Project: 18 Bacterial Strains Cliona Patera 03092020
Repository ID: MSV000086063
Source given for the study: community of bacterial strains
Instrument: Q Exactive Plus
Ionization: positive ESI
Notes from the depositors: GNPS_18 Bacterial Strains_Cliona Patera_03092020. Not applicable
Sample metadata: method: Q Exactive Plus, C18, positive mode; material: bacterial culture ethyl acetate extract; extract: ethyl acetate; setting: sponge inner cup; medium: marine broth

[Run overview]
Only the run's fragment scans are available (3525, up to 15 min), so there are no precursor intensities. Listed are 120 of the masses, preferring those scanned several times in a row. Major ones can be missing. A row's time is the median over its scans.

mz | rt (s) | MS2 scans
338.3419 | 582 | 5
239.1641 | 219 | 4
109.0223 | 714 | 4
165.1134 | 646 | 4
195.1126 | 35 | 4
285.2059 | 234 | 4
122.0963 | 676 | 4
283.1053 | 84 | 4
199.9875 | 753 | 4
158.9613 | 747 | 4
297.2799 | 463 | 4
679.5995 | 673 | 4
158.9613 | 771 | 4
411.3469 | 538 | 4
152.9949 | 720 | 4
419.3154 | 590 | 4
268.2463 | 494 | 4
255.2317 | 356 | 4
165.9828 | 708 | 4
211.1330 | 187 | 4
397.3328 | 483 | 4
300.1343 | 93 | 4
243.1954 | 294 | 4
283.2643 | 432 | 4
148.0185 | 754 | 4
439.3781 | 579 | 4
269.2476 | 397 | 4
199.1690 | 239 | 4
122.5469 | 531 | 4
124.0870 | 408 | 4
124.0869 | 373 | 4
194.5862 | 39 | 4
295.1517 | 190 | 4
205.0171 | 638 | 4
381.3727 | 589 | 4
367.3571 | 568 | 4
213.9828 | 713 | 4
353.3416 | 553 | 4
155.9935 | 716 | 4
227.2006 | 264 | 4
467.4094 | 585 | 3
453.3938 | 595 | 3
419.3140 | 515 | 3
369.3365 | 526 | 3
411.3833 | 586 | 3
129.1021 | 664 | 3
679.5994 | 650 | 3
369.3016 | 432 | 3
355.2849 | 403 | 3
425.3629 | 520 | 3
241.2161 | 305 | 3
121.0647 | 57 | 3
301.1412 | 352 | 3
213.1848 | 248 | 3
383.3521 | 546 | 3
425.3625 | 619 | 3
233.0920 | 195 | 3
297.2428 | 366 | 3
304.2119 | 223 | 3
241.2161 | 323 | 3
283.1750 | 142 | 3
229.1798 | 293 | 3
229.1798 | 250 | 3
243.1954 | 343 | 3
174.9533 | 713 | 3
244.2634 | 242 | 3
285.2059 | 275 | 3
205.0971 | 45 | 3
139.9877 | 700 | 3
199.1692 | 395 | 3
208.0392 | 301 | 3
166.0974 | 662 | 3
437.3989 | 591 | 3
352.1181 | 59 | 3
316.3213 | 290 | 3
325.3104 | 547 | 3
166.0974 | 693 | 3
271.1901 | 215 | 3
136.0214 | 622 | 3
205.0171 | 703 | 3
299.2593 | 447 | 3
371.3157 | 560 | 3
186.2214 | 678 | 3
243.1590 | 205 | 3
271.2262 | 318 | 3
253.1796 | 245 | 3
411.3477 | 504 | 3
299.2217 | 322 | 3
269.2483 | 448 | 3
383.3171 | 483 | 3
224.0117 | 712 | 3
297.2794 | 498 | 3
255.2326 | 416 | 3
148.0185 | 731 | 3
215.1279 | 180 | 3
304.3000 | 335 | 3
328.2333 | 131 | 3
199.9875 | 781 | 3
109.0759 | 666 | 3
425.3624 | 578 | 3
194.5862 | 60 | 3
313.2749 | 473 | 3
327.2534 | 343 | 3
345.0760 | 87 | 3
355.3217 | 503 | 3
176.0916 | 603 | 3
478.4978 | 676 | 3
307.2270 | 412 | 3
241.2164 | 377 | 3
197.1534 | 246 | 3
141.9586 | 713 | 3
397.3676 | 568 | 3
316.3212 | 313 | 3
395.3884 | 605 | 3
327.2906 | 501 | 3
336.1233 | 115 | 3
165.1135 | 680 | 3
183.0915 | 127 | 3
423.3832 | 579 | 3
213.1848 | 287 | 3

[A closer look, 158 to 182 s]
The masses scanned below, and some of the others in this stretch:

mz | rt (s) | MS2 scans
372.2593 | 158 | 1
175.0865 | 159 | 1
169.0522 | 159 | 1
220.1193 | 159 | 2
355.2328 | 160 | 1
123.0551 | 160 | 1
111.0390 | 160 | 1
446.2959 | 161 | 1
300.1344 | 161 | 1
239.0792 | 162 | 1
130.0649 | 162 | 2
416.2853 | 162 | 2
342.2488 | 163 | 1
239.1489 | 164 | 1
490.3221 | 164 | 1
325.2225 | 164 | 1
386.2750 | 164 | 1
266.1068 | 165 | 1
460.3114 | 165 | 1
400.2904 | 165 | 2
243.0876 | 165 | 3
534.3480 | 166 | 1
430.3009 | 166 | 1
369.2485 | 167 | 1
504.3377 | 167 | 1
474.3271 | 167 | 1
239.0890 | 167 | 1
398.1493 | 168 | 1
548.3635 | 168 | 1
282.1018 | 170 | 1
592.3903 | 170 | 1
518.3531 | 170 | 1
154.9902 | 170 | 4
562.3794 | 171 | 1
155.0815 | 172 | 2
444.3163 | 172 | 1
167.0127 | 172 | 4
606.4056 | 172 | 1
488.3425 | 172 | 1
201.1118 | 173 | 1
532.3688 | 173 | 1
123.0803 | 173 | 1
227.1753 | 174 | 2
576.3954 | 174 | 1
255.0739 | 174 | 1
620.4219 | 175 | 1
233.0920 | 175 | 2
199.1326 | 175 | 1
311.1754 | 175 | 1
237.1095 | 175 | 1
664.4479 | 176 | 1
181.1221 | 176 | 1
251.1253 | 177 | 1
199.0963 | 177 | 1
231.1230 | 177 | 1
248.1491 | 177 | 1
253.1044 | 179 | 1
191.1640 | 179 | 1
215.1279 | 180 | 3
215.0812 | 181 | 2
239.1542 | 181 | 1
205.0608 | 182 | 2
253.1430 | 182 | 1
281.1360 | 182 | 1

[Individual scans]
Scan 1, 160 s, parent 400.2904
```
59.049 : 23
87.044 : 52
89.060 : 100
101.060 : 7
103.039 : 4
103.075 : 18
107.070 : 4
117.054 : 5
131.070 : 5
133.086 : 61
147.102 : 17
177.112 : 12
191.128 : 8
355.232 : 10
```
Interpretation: Tentative composition C18H42NO8+.
Fragment ions:
- 59.049 C3H7O+
- 87.044 C4H7O2+
- 89.060 C4H9O2+
- 101.060 C5H9O2+
- 103.039 C4H7O3+
- 103.075 C5H11O2+
- 107.070 C4H11O3+
- 117.054 C5H9O3+
- 131.070 C6H11O3+
- 133.086 C6H13O3+
- 147.102 C7H15O3+
- 177.112 C8H17O4+
- 191.128 C9H19O4+
- 355.232 C16H35O8+

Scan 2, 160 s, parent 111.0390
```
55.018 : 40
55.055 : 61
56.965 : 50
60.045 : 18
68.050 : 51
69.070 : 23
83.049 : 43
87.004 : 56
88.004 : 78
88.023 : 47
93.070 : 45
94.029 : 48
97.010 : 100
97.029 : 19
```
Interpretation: Fragments with one fitting formula: 60.045 C2H6NO+.

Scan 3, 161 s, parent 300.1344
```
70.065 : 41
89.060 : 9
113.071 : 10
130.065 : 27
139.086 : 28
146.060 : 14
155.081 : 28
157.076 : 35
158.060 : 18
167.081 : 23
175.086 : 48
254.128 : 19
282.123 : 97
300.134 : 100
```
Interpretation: [M+H]+ of C16H17N3O3; a weak lead is O=C1C2CC3(O)c4ccccc4NC3N2C(=O)C2CCCN12 or something close to it.
Fragment ions:
- 70.065 C4H8N+
- 113.071 C5H9N2O+
- 130.065 C9H8N+
- 139.086 C7H11N2O+
- 146.060 C9H8NO+
- 155.081 C7H11N2O2+
- 157.076 C10H9N2+
- 158.060 C10H8NO+
- 167.081 C8H11N2O2+
- 175.086 C10H11N2O+
- 254.128 C15H16N3O+
- 282.123 C16H16N3O2+
- 300.134 precursor

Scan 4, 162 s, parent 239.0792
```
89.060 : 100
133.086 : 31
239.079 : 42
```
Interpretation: Ion C12H12N2NaO2+, likely [M+Na]+ of C12H12N2O2; structure open. This ion alone may not settle the call.

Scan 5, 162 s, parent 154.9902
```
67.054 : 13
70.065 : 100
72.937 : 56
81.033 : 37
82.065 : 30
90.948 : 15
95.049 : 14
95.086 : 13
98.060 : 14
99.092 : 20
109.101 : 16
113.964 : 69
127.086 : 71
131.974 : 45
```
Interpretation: Reads as iron adduct ion (FeC4H7N2O+).

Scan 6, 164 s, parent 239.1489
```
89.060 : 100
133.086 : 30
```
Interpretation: Likely pentaethylene glycol, OCCOCCOCCOCCOCCO (C10H22O6, [M+H]+).
Chance of each structure for C10H22O6 [M+H]+:
- pentaethylene glycol, OCCOCCOCCOCCOCCO 0.88
- not listed 0.12
Fragment ions:
- 89.060 C4H9O2+ (piece *CCOCCO)
- 133.086 C6H13O3+ (piece *CCOCCOCCO)

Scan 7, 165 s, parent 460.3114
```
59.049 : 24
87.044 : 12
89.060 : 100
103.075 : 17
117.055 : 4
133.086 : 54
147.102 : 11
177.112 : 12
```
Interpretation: Ion C20H46NO10+, likely [M+NH4]+ of C20H42O10; structure open.
Chance of each structure for C20H42O10 [M+NH4]+:
- CC(O)COC(C)COCCOCCOCCOCCOCCOCCOCCO (in silico) 0.09
- CC(CO)OCC(C)OCCOCCOCCOCCOCCOCCOCCO (in silico) 0.06
- not listed 0.85
Fragment ions:
- 59.049 C3H7O+
- 87.044 C4H7O2+
- 89.060 C4H9O2+
- 103.075 C5H11O2+
- 117.055 C5H9O3+
- 133.086 C6H13O3+
- 147.102 C7H15O3+
- 177.112 C8H17O4+

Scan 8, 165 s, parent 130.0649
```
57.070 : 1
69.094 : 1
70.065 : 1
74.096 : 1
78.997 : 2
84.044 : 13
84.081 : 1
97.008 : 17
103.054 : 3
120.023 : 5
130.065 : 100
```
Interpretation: Ion formula C9H8N+; adduct and structure open.

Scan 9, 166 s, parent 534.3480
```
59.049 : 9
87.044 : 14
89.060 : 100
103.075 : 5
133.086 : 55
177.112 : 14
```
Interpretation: Ion C23H52NO12+, likely [M+NH4]+ of C23H48O12; structure open. Class: Organooxygen compounds.
Fragment ions:
- 59.049 C3H7O+
- 87.044 C4H7O2+
- 89.060 C4H9O2+
- 103.075 C5H11O2+
- 133.086 C6H13O3+
- 177.112 C8H17O4+

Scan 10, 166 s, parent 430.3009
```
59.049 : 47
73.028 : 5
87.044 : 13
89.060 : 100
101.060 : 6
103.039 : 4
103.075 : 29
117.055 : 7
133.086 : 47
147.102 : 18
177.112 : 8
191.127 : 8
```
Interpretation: Ion C19H44NO9+, likely [M+NH4]+ of C19H40O9; structure open.
Fragment ions:
- 59.049 C3H7O+
- 73.028 C3H5O2+
- 87.044 C4H7O2+
- 89.060 C4H9O2+
- 101.060 C5H9O2+
- 103.039 C4H7O3+
- 103.075 C5H11O2+
- 117.055 C5H9O3+
- 133.086 C6H13O3+
- 147.102 C7H15O3+
- 177.112 C8H17O4+
- 191.127 C9H19O4+

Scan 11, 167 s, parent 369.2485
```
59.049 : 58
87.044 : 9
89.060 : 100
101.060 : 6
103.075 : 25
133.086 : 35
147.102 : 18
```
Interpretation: Ion C17H37O8+, likely [M+H]+ of C17H36O8; structure open.
Fragment ions:
- 59.049 C3H7O+
- 87.044 C4H7O2+
- 89.060 C4H9O2+
- 101.060 C5H9O2+
- 103.075 C5H11O2+
- 133.086 C6H13O3+
- 147.102 C7H15O3+

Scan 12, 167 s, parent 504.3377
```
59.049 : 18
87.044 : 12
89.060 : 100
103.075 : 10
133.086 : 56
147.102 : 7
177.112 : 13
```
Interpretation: Ion C22H50NO11+, likely [M+NH4]+ of C22H46O11; structure open.
Chance of each structure for C22H46O11 [M+NH4]+:
- CC(O)COC(C)COCCOCCOCCOCCOCCOCCOCCOCCO (in silico) 0.08
- COCCOCCOCCOCCOCCOCCOCCOCCOCCOCCOC 0.08
- COCCOCCOCCOCCOCCOCCOCCOCCOCCOCCCO 0.03
- not listed 0.81
Fragment ions:
- 59.049 C3H7O+
- 87.044 C4H7O2+
- 89.060 C4H9O2+
- 103.075 C5H11O2+
- 133.086 C6H13O3+
- 147.102 C7H15O3+
- 177.112 C8H17O4+

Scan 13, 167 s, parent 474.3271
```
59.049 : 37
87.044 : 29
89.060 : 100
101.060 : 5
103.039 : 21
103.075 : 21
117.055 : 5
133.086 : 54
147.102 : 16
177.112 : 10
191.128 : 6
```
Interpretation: Ion C21H48NO10+, likely [M+NH4]+ of C21H44O10; structure open.
Chance of each structure for C21H44O10 [M+NH4]+:
- CCOCCOCCOCCOCCOCCOCCOCCOCCOCCOC 0.12
- not listed 0.88
Fragment ions:
- 59.049 C3H7O+
- 87.044 C4H7O2+
- 89.060 C4H9O2+
- 101.060 C5H9O2+
- 103.039 C4H7O3+
- 103.075 C5H11O2+
- 117.055 C5H9O3+
- 133.086 C6H13O3+
- 147.102 C7H15O3+
- 177.112 C8H17O4+
- 191.128 C9H19O4+

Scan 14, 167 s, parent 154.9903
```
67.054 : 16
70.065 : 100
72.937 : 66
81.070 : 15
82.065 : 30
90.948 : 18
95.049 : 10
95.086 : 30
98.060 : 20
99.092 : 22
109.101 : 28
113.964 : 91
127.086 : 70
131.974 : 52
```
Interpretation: Reads as iron adduct ion (FeC4H7N2O+).

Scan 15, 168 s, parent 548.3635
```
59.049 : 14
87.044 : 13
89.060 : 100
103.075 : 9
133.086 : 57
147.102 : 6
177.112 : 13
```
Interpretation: Ion C24H54NO12+, likely [M+NH4]+ of C24H50O12; structure open. Class: Organooxygen compounds.
Chance of each structure for C24H50O12 [M+NH4]+:
- CCOCCOCCOCCOCCOCCOCCOCCOCCOCCOCCOCCO (in silico) 0.13
- not listed 0.87
Fragment ions:
- 59.049 C3H7O+
- 87.044 C4H7O2+
- 89.060 C4H9O2+
- 103.075 C5H11O2+
- 133.086 C6H13O3+
- 147.102 C7H15O3+
- 177.112 C8H17O4+

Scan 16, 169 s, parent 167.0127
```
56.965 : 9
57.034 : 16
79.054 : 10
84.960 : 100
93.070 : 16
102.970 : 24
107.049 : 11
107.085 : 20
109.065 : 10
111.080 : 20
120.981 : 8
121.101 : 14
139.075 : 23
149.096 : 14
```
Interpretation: Likely inorganic or metal-containing ion. A better scan would help confirm this.

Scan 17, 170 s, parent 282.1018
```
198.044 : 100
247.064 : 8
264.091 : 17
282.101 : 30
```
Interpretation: Tentative composition C11H16N5O2S+.
Fragment ions:
- 198.044 C6H8N5OS+
- 247.064 C11H11N4OS+
- 264.091 C11H14N5OS+
- 282.101 precursor

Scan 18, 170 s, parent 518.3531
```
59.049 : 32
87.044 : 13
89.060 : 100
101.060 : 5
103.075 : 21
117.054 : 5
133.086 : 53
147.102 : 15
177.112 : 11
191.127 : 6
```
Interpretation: Ion C23H52NO11+, likely [M+NH4]+ of C23H48O11; structure open. Class: Organooxygen compounds.
Fragment ions:
- 59.049 C3H7O+
- 87.044 C4H7O2+
- 89.060 C4H9O2+
- 101.060 C5H9O2+
- 103.075 C5H11O2+
- 117.054 C5H9O3+
- 133.086 C6H13O3+
- 147.102 C7H15O3+
- 177.112 C8H17O4+
- 191.127 C9H19O4+

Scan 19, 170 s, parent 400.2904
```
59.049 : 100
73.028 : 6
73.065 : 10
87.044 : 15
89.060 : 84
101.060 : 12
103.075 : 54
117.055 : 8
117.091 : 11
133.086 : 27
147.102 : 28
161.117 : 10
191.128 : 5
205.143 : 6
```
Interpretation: Ion C18H42NO8+, likely [M+NH4]+ of C18H38O8; structure open.
Fragment ions:
- 59.049 C3H7O+
- 73.028 C3H5O2+
- 73.065 C4H9O+
- 87.044 C4H7O2+
- 89.060 C4H9O2+
- 101.060 C5H9O2+
- 103.075 C5H11O2+
- 117.055 C5H9O3+
- 117.091 C6H13O2+
- 133.086 C6H13O3+
- 147.102 C7H15O3+
- 161.117 C8H17O3+
- 191.128 C9H19O4+
- 205.143 C10H21O4+

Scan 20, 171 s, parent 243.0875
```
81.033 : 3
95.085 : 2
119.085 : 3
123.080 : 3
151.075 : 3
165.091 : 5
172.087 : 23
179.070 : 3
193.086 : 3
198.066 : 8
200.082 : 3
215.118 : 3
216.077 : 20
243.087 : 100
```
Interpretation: Likely lumichrome, Cc1cc2nc3[nH]c(=O)[nH]c(=O)c3nc2cc1C or a close isomer (C12H10N4O2, [M+H]+).
Fragment ions:
- 81.033 C5H5O+
- 119.085 C9H11+
- 172.087 C10H10N3+
- 179.070 C8H9N3O2+•
- 198.066 C11H8N3O+
- 200.082 C11H10N3O+
- 216.077 C11H10N3O2+
- 243.087 precursor

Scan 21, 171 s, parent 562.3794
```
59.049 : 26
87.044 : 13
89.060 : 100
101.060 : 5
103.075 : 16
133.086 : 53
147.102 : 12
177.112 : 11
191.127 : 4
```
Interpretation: Ion C25H56NO12+, likely [M+NH4]+ of C25H52O12; structure open. Class: Organooxygen compounds.
Chance of each structure for C25H52O12 [M+NH4]+:
- CC(C)OCCOCCOCCOCCOCCOCCOCCOCCOCCOCCOCCO 0.06
- CCOCCOCCOCCOCCOCCOCCOCCOCCOCCOCCOCCOC 0.05
- CC(COCCOCCOCCOCCOCCO)OCC(C)OCC(C)OCCOCCOCCO (in silico) 0.04
- not listed 0.85
Fragment ions:
- 59.049 C3H7O+
- 87.044 C4H7O2+
- 89.060 C4H9O2+
- 101.060 C5H9O2+
- 103.075 C5H11O2+
- 133.086 C6H13O3+
- 147.102 C7H15O3+
- 177.112 C8H17O4+
- 191.127 C9H19O4+

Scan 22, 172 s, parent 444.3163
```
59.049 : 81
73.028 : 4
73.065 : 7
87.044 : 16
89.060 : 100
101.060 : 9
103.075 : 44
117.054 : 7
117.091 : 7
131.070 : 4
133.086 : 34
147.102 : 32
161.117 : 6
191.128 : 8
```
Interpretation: Ion C20H46NO9+, likely [M+NH4]+ of C20H42O9; structure open. Class: Organooxygen compounds.
Fragment ions:
- 59.049 C3H7O+
- 73.028 C3H5O2+
- 73.065 C4H9O+
- 87.044 C4H7O2+
- 89.060 C4H9O2+
- 101.060 C5H9O2+
- 103.075 C5H11O2+
- 117.054 C5H9O3+
- 117.091 C6H13O2+
- 131.070 C6H11O3+
- 133.086 C6H13O3+
- 147.102 C7H15O3+
- 161.117 C8H17O3+
- 191.128 C9H19O4+

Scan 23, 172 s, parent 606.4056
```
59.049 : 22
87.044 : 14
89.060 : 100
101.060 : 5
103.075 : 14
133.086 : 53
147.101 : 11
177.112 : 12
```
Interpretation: Ion C27H60NO13+, likely [M+NH4]+ of C27H56O13; structure open.
Fragment ions:
- 59.049 C3H7O+
- 87.044 C4H7O2+
- 89.060 C4H9O2+
- 101.060 C5H9O2+
- 103.075 C5H11O2+
- 133.086 C6H13O3+
- 147.101 C7H15O3+
- 177.112 C8H17O4+

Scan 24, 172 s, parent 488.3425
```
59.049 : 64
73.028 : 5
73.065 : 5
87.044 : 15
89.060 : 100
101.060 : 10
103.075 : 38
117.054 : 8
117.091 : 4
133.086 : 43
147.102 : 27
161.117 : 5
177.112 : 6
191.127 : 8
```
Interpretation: Ion C22H50NO10+, likely [M+NH4]+ of C22H46O10; structure open. Class: Organooxygen compounds.
Chance of each structure for C22H46O10 [M+NH4]+:
- CCCOCCOCCOCCOCCOCCOCCOCCOCCOCCOC 0.28
- COCCOCCOCCOCCOCCOCCOCCOCCOCCOC(C)C 0.11
- not listed 0.61
Fragment ions:
- 59.049 C3H7O+
- 73.028 C3H5O2+
- 73.065 C4H9O+
- 87.044 C4H7O2+
- 89.060 C4H9O2+
- 101.060 C5H9O2+
- 103.075 C5H11O2+
- 117.054 C5H9O3+
- 117.091 C6H13O2+
- 133.086 C6H13O3+
- 147.102 C7H15O3+
- 161.117 C8H17O3+
- 177.112 C8H17O4+
- 191.127 C9H19O4+

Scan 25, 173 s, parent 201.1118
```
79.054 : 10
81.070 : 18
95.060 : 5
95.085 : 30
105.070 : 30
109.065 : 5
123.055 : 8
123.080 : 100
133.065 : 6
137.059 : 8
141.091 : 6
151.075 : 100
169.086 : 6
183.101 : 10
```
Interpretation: Ion C10H17O4+, likely [M+H]+ of C10H16O4; structure open.
Chance of each structure for C10H16O4 [M+H]+:
- COC(=O)C1C(CC=O)CC(O)C1C 0.13
- COC(=O)C1CC2CCC1C(O)C2O 0.05
- 2-(4-methoxycarbonylcyclohexyl)acetic acid, COC(=O)C1CCC(CC(=O)O)CC1 0.04
- methyl 5-(5-oxooxolan-2-yl)pentanoate, COC(=O)CCCCC1CCC(=O)O1 0.03
- not listed 0.75
Fragment ions:
- 79.054 C6H7+
- 81.070 C6H9+
- 95.085 C7H11+
- 105.070 C8H9+
- 109.065 C7H9O+
- 123.080 C8H11O+
- 133.065 C9H9O+
- 137.059 C8H9O2+
- 141.091 C8H13O2+
- 151.075 C9H11O2+
- 169.086 C9H13O3+
- 183.101 C10H15O3+

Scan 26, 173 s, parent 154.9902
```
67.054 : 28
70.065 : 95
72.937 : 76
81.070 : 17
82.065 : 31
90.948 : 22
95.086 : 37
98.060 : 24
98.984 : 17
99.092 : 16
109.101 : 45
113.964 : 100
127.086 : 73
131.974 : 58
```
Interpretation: Reads as iron adduct ion (FeC4H7N2O+).

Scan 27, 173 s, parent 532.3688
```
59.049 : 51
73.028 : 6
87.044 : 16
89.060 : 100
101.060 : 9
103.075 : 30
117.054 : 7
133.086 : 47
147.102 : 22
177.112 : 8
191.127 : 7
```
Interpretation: Ion C24H54NO11+, likely [M+NH4]+ of C24H50O11; structure open.
Chance of each structure for C24H50O11 [M+NH4]+:
- COCCOCCOCCOCCOCCOCCOCCOCCOCCOCCOC(C)C 0.17
- not listed 0.83
Fragment ions:
- 59.049 C3H7O+
- 73.028 C3H5O2+
- 87.044 C4H7O2+
- 89.060 C4H9O2+
- 101.060 C5H9O2+
- 103.075 C5H11O2+
- 117.054 C5H9O3+
- 133.086 C6H13O3+
- 147.102 C7H15O3+
- 177.112 C8H17O4+
- 191.127 C9H19O4+

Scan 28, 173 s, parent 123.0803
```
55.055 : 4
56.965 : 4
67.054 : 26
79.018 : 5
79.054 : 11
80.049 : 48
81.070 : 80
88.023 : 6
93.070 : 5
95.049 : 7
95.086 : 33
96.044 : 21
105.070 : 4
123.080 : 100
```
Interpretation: Ion C8H11O+, likely [M+H]+ of C8H10O; structure open.
Chance of each structure for C8H10O [M+H]+:
- 3,4-Xylenol, Cc1ccc(O)cc1C 0.06
- 2-Methylbenzyl alcohol, Cc1ccccc1CO 0.04
- 2,4-dimethylphenol, Cc1ccc(O)c(C)c1 0.04
- 4-Ethylphenol, CCc1ccc(O)cc1 0.04
- 2,6-Xylenol, Cc1cccc(C)c1O 0.04
- not listed 0.78
Fragment ions:
- 55.055 C4H7+
- 67.054 C5H7+
- 79.018 C5H3O+
- 79.054 C6H7+
- 81.070 C6H9+
- 93.070 C7H9+
- 95.049 C6H7O+
- 95.086 C7H11+
- 105.070 C8H9+
- 123.080 precursor

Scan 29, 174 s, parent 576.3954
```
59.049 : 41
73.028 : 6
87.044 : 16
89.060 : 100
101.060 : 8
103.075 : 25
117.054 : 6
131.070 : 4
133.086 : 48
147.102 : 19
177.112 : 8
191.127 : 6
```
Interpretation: Ion C26H58NO12+, likely [M+NH4]+ of C26H54O12; structure open.
Chance of each structure for C26H54O12 [M+NH4]+:
- COCCOCCOCCOCCOCCOCCOCCOCCOCCOCCOCCOC(C)C 0.21
- CCCOCCOCCOCCOCCOCCOCCOCCOCCOCCOCCOCCOC 0.09
- CCCOCCOCCOCCOCC(COCCOCCOCCOC)OCCOCCOCCOC 0.04
- not listed 0.66
Fragment ions:
- 59.049 C3H7O+
- 73.028 C3H5O2+
- 87.044 C4H7O2+
- 89.060 C4H9O2+
- 101.060 C5H9O2+
- 103.075 C5H11O2+
- 117.054 C5H9O3+
- 131.070 C6H11O3+
- 133.086 C6H13O3+
- 147.102 C7H15O3+
- 177.112 C8H17O4+
- 191.127 C9H19O4+

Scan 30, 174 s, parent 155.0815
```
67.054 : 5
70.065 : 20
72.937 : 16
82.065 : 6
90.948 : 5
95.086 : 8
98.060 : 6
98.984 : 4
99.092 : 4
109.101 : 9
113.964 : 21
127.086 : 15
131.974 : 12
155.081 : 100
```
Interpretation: Ion formula C7H11N2O2+; adduct and structure open.

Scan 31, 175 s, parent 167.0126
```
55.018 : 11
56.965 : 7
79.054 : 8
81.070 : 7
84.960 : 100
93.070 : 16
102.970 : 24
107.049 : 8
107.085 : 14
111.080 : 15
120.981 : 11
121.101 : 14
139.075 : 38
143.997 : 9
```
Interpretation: Likely inorganic or metal-containing ion. A better scan would help confirm this.

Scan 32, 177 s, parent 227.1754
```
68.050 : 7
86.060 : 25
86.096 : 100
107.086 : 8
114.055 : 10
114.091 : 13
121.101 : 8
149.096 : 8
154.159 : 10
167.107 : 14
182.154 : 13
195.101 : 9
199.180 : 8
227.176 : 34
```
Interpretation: Ion C12H23N2O2+, likely [M+H]+ of C12H22N2O2; structure open.
Chance of each structure for C12H22N2O2 [M+H]+:
- Cyclo(L-leucyl-leucyl), CC(C)CC1NC(=O)C(CC(C)C)NC1=O 0.23
- cyclo(L-isoleucyl-isoleucyl), CCC(C)C1NC(=O)C(C(C)CC)NC1=O 0.06
- Cyclo-(Leu-Ile), CCC(C)C1N=C(O)C(CC(C)C)N=C1O 0.04
- not listed 0.67
Fragment ions:
- 68.050 C4H6N+
- 86.060 C4H8NO+
- 86.096 C5H12N+
- 107.086 C8H11+
- 114.055 C5H8NO2+
- 114.091 C6H12NO+
- 149.096 C10H13O+
- 154.159 C10H20N+
- 167.107 C10H15O2+
- 182.154 C11H20NO+
- 199.180 C11H23N2O+
- 227.176 precursor

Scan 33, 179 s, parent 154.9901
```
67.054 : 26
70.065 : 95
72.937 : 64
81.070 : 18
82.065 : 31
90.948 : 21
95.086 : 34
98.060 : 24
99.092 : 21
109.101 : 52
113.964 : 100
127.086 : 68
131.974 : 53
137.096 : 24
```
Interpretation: Reads as iron adduct ion (FeC4H7N2O+).

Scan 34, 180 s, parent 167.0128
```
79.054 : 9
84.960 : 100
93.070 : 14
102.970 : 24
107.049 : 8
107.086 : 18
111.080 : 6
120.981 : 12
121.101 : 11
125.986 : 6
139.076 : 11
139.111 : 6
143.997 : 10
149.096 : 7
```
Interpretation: Reads as calcium adduct ion (CaC5H7N2O2+).

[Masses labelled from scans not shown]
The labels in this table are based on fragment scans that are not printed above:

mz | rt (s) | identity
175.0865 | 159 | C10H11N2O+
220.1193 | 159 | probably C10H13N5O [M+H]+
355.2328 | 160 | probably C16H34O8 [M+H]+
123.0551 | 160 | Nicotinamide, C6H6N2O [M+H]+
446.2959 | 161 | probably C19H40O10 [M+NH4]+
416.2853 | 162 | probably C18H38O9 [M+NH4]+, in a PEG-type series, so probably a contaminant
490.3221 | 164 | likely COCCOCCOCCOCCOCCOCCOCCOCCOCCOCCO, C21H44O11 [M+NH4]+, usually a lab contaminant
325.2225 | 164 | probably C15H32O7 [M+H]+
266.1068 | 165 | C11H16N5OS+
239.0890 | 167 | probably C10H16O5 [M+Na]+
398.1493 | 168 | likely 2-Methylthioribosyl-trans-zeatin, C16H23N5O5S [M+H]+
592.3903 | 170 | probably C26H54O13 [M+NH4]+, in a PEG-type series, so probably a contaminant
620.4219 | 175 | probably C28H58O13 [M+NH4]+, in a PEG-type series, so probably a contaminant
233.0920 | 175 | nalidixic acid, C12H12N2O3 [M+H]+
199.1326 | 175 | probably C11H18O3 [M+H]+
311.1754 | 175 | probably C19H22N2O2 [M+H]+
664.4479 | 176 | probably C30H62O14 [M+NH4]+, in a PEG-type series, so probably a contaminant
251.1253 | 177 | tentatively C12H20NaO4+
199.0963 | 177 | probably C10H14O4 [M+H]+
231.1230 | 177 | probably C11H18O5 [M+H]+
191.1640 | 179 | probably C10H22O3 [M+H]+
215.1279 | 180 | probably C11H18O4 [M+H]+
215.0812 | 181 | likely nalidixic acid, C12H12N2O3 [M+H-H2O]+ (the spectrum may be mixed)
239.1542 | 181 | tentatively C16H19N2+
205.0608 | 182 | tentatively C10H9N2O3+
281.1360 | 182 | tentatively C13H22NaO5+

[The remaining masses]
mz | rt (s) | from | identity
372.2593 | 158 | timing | probably [M+NH4]+ of the molecule that gives 355.2328 (C16H34O8)
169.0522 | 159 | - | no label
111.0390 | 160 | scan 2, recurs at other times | no label (perhaps background, or a peak's tail)
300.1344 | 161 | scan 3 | tentatively O=C1C2CC3(O)c4ccccc4NC3N2C(=O)C2CCCN12 or an isomer, C16H17N3O3 [M+H]+
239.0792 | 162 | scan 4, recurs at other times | probably C12H12N2O2 [M+Na]+ (perhaps background, or a peak's tail)
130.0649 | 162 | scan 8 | probably C9H8N+
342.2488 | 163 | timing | probably [M+NH4]+ of the molecule that gives 325.2225 (C15H32O7)
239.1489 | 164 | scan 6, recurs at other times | likely pentaethylene glycol, C10H22O6 [M+H]+, usually a lab contaminant (perhaps background, or a peak's tail)
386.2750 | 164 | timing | probably [M+NH4]+ of the molecule that gives 369.2485 (C17H36O8)
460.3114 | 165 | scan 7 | probably C20H42O10 [M+NH4]+, in a PEG-type series, so probably a contaminant
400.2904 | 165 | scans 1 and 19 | probably C18H38O8 [M+NH4]+, in a PEG-type series, so probably a contaminant
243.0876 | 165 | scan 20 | likely lumichrome or an isomer, C12H10N4O2 [M+H]+
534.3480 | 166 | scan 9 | probably C23H48O12 [M+NH4]+
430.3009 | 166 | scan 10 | probably C19H40O9 [M+NH4]+, in a PEG-type series, so probably a contaminant
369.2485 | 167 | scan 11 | probably C17H36O8 [M+H]+
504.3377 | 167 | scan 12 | probably C22H46O11 [M+NH4]+, in a PEG-type series, so probably a contaminant
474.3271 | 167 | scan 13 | probably C21H44O10 [M+NH4]+, in a PEG-type series, so probably a contaminant
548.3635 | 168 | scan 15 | probably C24H50O12 [M+NH4]+, in a PEG-type series, so probably a contaminant
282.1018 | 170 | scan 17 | tentatively C11H16N5O2S+
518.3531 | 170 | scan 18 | probably C23H48O11 [M+NH4]+, in a PEG-type series, so probably a contaminant
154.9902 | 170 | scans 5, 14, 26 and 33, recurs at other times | probably an iron adduct ion (perhaps background, or a peak's tail)
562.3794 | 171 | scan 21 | probably C25H52O12 [M+NH4]+, in a PEG-type series, so probably a contaminant
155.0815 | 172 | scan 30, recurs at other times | probably C7H11N2O2+ (perhaps background, or a peak's tail)
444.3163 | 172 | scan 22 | probably C20H42O9 [M+NH4]+, in a PEG-type series, so probably a contaminant
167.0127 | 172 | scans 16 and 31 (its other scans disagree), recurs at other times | probably an inorganic or metal-containing ion (perhaps background, or a peak's tail)
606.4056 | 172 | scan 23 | probably C27H56O13 [M+NH4]+, in a PEG-type series, so probably a contaminant
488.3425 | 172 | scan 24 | probably C22H46O10 [M+NH4]+, in a PEG-type series, so probably a contaminant
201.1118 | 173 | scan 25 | probably C10H16O4 [M+H]+
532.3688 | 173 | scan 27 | probably C24H50O11 [M+NH4]+, in a PEG-type series, so probably a contaminant
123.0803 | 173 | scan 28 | probably C8H10O [M+H]+
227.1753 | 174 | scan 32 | probably C12H22N2O2 [M+H]+
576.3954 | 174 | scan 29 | probably C26H54O12 [M+NH4]+, in a PEG-type series, so probably a contaminant
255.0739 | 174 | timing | probably [M+Na]+ of the molecule that gives 233.0920 (nalidixic acid)
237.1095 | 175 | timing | probably [M+Na]+ of the molecule that gives 215.1279 (C11H18O4)
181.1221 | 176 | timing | probably [M+H-H2O]+ of the molecule that gives 199.1326 (C11H18O3)
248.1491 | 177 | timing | probably [M+NH4]+ of the molecule that gives 231.1230 (C11H18O5)
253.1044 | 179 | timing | probably [M+Na]+ of the molecule that gives 231.1230 (C11H18O5)
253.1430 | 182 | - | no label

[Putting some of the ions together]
- At 160 s, 2 masses probably come from one molecule, C16H34O8: 355.2328 [M+H]+ and 372.2593 [M+NH4]+.
- At 164 s, 2 masses probably come from one molecule, C15H32O7: 325.2225 [M+H]+ and 342.2488 [M+NH4]+.
- At 167 s, 2 masses probably come from one molecule, C17H36O8: 369.2485 [M+H]+ and 386.2750 [M+NH4]+.
- At 175 s, 2 masses probably come from one molecule, nalidixic acid (C12H12N2O3): 233.0920 [M+H]+ and 255.0739 [M+Na]+.
- At 175 s, 2 masses probably come from one molecule, C11H18O3: 199.1326 [M+H]+ and 181.1221 [M+H-H2O]+.
- At 177 s, 3 masses probably come from one molecule, C11H18O5: 231.1230 [M+H]+, 253.1044 [M+Na]+ and 248.1491 [M+NH4]+.
- At 180 s, 2 masses probably come from one molecule, C11H18O4: 215.1279 [M+H]+ and 237.1095 [M+Na]+.